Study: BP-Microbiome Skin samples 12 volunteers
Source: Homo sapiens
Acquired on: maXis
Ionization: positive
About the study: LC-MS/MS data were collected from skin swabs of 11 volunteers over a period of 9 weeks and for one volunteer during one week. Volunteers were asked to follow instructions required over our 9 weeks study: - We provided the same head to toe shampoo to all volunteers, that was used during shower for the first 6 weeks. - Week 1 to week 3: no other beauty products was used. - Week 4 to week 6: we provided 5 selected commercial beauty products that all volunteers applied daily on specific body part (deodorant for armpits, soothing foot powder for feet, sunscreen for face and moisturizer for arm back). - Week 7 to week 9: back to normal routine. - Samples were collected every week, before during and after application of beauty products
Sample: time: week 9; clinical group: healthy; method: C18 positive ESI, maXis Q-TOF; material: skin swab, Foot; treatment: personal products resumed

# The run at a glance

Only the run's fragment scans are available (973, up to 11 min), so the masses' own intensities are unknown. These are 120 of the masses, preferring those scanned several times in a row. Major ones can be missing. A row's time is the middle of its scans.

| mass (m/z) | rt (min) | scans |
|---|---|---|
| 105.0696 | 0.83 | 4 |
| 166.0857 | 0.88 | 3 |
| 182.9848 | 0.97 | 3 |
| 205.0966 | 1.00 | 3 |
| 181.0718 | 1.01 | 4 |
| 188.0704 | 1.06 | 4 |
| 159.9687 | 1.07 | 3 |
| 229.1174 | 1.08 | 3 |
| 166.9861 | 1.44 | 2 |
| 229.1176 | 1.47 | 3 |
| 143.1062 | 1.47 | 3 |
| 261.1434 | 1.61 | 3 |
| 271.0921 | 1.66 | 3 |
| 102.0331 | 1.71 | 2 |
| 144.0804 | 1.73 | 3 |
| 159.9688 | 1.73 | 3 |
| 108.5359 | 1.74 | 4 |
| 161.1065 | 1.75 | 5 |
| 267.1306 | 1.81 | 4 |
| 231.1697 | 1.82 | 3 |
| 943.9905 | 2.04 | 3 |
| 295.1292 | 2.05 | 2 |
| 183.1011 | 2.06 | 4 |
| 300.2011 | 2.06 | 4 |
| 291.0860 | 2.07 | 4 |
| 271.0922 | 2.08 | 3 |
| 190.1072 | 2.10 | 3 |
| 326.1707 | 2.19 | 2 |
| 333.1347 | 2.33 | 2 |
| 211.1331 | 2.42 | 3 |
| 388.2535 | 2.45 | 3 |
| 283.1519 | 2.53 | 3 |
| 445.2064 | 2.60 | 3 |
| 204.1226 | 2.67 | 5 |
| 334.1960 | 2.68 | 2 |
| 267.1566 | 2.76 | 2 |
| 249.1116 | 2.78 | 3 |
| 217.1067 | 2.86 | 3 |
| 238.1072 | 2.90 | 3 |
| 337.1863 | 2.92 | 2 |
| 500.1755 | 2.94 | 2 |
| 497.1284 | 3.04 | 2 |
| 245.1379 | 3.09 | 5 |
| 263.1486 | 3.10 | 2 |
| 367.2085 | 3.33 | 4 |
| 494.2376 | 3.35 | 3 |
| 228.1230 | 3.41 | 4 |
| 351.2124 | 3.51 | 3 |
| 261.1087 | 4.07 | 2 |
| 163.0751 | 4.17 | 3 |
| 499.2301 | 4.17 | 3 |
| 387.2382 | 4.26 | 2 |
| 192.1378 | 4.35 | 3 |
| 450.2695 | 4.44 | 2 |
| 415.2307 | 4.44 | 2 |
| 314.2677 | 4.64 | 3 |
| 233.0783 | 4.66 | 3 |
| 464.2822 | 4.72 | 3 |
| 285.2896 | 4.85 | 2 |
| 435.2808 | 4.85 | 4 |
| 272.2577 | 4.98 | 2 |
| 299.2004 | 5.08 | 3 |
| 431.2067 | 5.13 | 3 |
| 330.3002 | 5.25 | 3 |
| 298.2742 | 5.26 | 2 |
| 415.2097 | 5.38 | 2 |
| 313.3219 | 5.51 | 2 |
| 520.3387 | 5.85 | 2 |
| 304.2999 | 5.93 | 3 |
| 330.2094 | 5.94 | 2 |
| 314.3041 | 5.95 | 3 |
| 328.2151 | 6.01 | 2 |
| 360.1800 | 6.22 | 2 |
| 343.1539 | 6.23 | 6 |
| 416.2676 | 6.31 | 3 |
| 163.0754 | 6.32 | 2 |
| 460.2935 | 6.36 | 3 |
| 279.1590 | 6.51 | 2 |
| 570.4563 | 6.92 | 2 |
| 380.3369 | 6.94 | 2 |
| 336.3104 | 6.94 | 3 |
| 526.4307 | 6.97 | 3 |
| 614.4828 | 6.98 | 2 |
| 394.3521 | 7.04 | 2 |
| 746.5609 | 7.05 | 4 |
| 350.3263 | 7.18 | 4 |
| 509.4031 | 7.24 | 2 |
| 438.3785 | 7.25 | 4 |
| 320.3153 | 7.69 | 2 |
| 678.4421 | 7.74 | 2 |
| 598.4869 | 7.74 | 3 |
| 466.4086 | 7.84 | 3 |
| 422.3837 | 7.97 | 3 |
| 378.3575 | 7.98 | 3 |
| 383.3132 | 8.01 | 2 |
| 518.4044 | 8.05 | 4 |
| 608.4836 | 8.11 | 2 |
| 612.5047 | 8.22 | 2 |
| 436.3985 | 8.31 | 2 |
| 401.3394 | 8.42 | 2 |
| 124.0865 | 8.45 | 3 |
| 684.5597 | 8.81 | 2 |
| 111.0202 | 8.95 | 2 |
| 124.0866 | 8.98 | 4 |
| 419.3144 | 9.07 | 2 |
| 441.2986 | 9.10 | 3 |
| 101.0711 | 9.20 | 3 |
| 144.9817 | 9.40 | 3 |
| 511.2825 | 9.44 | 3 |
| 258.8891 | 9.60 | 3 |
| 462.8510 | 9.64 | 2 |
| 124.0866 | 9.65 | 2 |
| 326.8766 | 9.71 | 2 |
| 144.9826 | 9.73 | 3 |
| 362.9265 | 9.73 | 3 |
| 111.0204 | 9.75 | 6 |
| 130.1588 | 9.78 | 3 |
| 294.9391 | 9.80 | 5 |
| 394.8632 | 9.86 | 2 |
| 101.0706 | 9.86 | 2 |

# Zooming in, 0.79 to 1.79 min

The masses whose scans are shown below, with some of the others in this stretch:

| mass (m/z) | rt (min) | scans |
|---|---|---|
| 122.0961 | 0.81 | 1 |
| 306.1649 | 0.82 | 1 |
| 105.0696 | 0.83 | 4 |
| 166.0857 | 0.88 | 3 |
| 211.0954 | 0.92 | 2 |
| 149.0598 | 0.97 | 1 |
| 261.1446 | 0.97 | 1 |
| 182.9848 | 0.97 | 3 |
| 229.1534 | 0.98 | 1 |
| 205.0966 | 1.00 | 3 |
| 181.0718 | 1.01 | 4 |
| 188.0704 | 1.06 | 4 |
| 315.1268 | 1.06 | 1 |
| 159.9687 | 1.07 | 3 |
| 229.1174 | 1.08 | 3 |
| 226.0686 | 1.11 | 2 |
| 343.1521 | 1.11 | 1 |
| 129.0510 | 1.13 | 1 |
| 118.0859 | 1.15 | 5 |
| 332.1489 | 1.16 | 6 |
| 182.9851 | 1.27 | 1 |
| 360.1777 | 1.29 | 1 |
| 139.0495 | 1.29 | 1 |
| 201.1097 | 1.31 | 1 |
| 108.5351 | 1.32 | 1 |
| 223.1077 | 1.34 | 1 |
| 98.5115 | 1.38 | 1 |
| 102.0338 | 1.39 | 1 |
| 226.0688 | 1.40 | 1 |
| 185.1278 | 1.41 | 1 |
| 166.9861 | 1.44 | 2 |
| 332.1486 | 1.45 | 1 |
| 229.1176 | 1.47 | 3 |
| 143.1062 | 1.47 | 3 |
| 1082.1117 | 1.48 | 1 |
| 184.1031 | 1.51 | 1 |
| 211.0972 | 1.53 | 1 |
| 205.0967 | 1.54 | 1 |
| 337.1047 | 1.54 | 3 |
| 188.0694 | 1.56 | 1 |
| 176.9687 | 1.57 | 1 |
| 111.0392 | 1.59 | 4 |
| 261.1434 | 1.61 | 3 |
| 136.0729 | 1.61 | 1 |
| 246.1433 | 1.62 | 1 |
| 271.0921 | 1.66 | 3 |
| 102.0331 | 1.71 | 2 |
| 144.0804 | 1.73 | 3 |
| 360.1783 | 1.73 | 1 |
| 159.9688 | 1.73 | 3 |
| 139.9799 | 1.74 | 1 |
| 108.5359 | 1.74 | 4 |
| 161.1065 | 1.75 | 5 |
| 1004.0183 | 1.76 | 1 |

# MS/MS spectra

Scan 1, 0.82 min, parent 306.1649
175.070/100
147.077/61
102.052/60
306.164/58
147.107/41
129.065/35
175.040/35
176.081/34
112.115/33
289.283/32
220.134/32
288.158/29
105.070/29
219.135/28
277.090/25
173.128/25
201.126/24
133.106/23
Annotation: Ion formula C12H24N3O6+; adduct and structure open. This scan alone may not settle the call.

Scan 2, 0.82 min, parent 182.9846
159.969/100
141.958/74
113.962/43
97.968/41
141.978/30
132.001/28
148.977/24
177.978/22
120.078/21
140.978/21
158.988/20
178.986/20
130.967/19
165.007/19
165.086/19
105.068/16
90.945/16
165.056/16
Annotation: Reads as inorganic or metal-containing ion. This scan alone may not settle the call.

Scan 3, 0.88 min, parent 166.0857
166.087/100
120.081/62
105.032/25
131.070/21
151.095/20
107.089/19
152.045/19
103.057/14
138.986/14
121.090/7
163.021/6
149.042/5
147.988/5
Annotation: Likely formula C9H11NO2 ([M+H]+, ion C9H12NO2+).

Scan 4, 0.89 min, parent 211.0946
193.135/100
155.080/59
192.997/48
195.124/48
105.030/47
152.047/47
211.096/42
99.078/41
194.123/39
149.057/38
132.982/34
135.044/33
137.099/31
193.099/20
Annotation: Tentative composition C11H15O4+. This scan alone may not settle the call. Some main peaks are unassigned, so the spectrum may be mixed.

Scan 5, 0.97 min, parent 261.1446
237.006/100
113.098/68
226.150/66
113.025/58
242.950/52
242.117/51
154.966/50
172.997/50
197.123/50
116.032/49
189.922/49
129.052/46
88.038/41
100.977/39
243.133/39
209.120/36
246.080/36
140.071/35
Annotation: Tentative composition C11H21N2O5+. This scan alone may not settle the call. Some main peaks are unassigned, so the spectrum may be mixed.

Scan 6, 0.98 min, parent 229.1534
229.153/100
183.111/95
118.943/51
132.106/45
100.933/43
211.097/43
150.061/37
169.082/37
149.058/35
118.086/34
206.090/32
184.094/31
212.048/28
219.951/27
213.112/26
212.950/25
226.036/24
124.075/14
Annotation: Neutral losses: C2H7N to 184.094, C2H6O to 183.111. Fragments with one fitting formula: 118.086 C5H12NO2+. No confident formula. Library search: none.

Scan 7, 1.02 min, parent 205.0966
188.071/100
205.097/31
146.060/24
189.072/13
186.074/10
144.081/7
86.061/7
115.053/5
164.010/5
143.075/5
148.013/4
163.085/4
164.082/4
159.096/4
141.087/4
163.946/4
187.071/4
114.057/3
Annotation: Likely Tryptophan, NC(Cc1c[nH]c2ccccc12)C(=O)O (C11H12N2O2, [M+H]+). This scan alone may not settle the call.
Possible structures for C11H12N2O2 [M+H]+ (probability): Tryptophan, NC(Cc1c[nH]c2ccccc12)C(=O)O: 0.79; other: 0.21
Assigned peaks: 205.097: C11H13N2O2+ precursor; 188.071: C11H10NO2+; 146.060: C9H8NO+; 144.081: C10H10N+; 115.053: C9H7+; 86.061: C4H8NO+

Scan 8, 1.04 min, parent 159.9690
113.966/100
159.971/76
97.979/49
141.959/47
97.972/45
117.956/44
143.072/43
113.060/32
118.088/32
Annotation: Tentative composition C4H2NO4S+. This scan alone may not settle the call.

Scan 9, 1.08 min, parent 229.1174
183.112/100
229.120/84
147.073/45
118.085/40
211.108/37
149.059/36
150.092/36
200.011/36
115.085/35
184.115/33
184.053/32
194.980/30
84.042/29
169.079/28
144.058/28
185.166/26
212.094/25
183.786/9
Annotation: Neutral losses: CH2O2 to 183.112. Fragments with one fitting formula: 118.085 C5H12NO2+, 115.085 C5H11N2O+. No confident formula. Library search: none.

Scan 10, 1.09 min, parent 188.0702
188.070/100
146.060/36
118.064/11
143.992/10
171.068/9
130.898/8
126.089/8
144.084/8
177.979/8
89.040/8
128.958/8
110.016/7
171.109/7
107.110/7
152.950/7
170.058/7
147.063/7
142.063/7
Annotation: Elutes with scan 7, and together they fit one molecule, C11H12N2O2, as [M+H]+ there and [M+H-NH3]+ here. So this ion is probably C11H10NO2+.

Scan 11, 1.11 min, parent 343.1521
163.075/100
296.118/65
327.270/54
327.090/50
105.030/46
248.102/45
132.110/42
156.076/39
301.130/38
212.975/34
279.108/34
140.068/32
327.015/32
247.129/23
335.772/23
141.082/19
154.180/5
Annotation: Tentative composition C20H23O5+. This scan alone may not settle the call. Some main peaks are unassigned, so the spectrum may be mixed.

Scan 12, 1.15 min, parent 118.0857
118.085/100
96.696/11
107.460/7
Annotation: Tentative composition C5H12NO2+. This scan alone may not settle the call.

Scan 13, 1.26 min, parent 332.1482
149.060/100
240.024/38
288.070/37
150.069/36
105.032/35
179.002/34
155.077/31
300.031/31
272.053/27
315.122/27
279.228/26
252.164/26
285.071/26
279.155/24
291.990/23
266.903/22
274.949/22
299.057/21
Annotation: Tentative composition C18H22NO5+. This scan alone may not settle the call. Some main peaks are unassigned, so the spectrum may be mixed.

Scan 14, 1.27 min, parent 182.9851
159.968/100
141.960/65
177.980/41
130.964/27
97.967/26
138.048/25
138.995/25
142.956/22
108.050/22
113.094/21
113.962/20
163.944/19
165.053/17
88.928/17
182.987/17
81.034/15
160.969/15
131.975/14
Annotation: Reads as inorganic or metal-containing ion.

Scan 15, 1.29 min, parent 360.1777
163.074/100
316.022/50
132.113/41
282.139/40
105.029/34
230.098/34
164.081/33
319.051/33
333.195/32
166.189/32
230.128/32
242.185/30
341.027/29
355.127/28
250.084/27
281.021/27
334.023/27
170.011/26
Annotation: Tentative composition C20H26NO5+. This scan alone may not settle the call. Some main peaks are unassigned, so the spectrum may be mixed.

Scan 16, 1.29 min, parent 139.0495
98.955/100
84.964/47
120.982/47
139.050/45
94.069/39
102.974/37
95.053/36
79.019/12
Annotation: Ion formula C6H7N2O2+; adduct and structure open. This scan alone may not settle the call. Some main peaks are unassigned, so the spectrum may be mixed.

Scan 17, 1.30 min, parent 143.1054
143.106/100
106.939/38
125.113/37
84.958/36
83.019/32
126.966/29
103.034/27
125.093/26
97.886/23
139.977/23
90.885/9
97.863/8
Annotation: Tentative composition C8H15O2+. This scan alone may not settle the call. Some main peaks are unassigned, so the spectrum may be mixed.

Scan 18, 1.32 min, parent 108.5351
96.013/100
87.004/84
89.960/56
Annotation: Reads as inorganic or metal-containing ion. This scan alone may not settle the call.

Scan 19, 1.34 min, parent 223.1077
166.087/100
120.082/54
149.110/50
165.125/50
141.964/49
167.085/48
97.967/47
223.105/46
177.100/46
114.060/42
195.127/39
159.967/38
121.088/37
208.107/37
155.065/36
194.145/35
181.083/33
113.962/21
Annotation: [M+H]+ of C11H14N2O3; a weak lead is Glycyl-phenylalanine, NCC(=O)NC(Cc1ccccc1)C(=O)O or something close to it. Some main peaks are unassigned, so the spectrum may be mixed.

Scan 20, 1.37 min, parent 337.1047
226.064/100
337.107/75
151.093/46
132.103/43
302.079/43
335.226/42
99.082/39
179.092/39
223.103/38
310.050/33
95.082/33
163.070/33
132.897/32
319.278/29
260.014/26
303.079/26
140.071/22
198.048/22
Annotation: Ion formula C18H18NaO5+; adduct and structure open. Another ion of the same compound would help confirm this. Some main peaks are unassigned, so the spectrum may be mixed.

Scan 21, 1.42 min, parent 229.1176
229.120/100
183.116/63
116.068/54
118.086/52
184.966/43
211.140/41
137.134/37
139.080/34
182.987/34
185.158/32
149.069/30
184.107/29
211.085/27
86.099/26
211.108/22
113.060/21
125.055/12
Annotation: Ion formula C10H17N2O4+; adduct and structure open. This scan alone may not settle the call.

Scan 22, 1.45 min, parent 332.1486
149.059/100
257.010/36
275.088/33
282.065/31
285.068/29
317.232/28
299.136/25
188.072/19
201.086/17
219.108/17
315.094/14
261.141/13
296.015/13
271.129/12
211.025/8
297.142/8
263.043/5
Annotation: Tentative composition C18H22NO5+. This scan alone may not settle the call. Some main peaks are unassigned, so the spectrum may be mixed.

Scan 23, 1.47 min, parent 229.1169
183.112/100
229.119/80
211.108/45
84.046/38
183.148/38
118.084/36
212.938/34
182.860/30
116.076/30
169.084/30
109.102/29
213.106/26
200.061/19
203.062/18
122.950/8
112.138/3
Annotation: Ion formula C10H17N2O4+; adduct and structure open. This scan alone may not settle the call.

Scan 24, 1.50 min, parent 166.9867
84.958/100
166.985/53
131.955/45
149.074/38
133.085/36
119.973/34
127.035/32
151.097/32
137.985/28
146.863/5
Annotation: Reads as inorganic or metal-containing ion. This scan alone may not settle the call.

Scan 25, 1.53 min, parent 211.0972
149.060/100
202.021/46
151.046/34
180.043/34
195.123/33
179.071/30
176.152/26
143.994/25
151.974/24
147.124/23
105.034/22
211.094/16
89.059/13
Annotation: Tentative composition C11H15O4+.

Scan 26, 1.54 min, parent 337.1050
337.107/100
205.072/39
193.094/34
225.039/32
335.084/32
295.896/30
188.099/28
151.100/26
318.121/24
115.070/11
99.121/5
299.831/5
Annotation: Ion formula C18H18NaO5+; adduct and structure open. Another ion of the same compound would help confirm this. Some main peaks are unassigned, so the spectrum may be mixed.

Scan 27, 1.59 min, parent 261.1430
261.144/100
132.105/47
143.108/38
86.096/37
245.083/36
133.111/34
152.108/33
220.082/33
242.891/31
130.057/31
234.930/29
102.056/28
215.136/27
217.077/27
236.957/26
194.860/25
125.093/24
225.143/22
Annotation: Ion formula C11H21N2O5+; adduct and structure open. This scan alone may not settle the call.

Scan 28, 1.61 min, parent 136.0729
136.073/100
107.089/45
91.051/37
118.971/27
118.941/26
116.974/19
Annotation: Tentative composition C6H11NNaO+. Another ion of the same compound would help confirm this.

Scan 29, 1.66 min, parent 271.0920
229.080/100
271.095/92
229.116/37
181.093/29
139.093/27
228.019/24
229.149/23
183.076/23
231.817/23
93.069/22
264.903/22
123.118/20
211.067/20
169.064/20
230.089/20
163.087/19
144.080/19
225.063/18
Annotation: Neutral losses: C2H2O to 229.080. No confident formula. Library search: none.

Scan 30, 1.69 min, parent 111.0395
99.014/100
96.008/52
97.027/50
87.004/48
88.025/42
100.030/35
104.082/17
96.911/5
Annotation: No confident formula. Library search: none.

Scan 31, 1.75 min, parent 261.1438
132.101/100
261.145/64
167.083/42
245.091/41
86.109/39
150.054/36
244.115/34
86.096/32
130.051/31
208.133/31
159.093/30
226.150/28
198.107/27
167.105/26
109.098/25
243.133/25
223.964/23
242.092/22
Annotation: Likely formula C11H20N2O5 ([M+H]+, ion C11H21N2O5+).

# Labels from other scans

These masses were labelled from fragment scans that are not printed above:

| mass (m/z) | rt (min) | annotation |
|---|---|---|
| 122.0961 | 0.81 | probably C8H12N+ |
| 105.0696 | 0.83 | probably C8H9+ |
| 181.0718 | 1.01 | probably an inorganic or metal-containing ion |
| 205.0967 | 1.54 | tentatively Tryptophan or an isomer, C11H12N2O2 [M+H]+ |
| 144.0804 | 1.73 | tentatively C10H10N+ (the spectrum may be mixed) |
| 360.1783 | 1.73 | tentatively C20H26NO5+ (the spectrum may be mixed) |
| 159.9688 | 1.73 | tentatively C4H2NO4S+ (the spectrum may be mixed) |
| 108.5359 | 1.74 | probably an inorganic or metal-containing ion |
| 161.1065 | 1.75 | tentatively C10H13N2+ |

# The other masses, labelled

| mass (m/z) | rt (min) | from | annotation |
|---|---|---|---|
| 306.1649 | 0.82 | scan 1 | probably C12H24N3O6+ |
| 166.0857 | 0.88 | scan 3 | probably C9H11NO2 [M+H]+ |
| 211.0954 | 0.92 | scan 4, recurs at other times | tentatively C11H15O4+ (the spectrum may be mixed) (perhaps background, or a peak's tail) |
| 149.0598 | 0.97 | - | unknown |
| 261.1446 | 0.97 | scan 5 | tentatively C11H21N2O5+ (the spectrum may be mixed) |
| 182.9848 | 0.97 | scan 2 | probably an inorganic or metal-containing ion |
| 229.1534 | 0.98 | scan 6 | unknown |
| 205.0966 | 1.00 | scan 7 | likely Tryptophan, C11H12N2O2 [M+H]+ |
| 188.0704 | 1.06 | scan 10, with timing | probably [M+H-NH3]+ of the molecule that gives 205.0966 (likely Tryptophan) |
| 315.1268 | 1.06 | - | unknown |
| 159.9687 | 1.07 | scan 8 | tentatively C4H2NO4S+ |
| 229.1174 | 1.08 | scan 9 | unknown |
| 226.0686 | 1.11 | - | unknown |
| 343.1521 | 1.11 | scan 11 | tentatively C20H23O5+ (the spectrum may be mixed) |
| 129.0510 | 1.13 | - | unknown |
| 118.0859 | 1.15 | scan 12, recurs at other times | tentatively C5H12NO2+ (perhaps background, or a peak's tail) |
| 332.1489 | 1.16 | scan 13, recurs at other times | tentatively C18H22NO5+ (the spectrum may be mixed) (perhaps background, or a peak's tail) |
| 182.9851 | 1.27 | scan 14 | probably an inorganic or metal-containing ion |
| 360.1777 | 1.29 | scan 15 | tentatively C20H26NO5+ (the spectrum may be mixed) |
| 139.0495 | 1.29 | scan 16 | probably C6H7N2O2+ (the spectrum may be mixed) |
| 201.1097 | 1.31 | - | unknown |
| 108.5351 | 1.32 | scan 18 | probably an inorganic or metal-containing ion |
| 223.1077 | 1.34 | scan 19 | tentatively Glycyl-phenylalanine or an isomer, C11H14N2O3 [M+H]+ (the spectrum may be mixed) |
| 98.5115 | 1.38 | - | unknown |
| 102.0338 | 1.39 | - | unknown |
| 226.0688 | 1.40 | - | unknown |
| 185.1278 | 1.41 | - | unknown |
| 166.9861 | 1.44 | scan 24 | probably an inorganic or metal-containing ion |
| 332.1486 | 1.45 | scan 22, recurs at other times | tentatively C18H22NO5+ (the spectrum may be mixed) (perhaps background, or a peak's tail) |
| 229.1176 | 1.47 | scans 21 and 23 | probably C10H17N2O4+ |
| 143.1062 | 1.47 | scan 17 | tentatively C8H15O2+ (the spectrum may be mixed) |
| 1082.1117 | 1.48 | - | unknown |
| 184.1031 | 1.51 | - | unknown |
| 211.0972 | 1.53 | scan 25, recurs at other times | tentatively C11H15O4+ (perhaps background, or a peak's tail) |
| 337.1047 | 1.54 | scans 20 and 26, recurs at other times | probably C18H18NaO5+ (the spectrum may be mixed) (perhaps background, or a peak's tail) |
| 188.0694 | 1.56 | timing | probably [M+H-NH3]+ of the molecule that gives 205.0967 (tentatively Tryptophan or an isomer) |
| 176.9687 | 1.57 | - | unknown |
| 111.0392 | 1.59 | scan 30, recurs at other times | unknown (perhaps background, or a peak's tail) |
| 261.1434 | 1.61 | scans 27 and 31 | probably C11H20N2O5 [M+H]+ |
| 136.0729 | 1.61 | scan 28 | tentatively C6H11NNaO+ |
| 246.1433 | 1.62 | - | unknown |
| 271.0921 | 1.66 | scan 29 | unknown |
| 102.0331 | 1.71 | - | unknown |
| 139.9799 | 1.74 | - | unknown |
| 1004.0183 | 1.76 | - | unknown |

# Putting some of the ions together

- At 1.00 min, 2 masses probably come from one molecule, likely Tryptophan (C11H12N2O2): 205.0966 [M+H]+ and 188.0704 [M+H-NH3]+.
- At 1.54 min, 2 masses probably come from one molecule, tentatively Tryptophan or an isomer (C11H12N2O2): 205.0967 [M+H]+ and 188.0694 [M+H-NH3]+.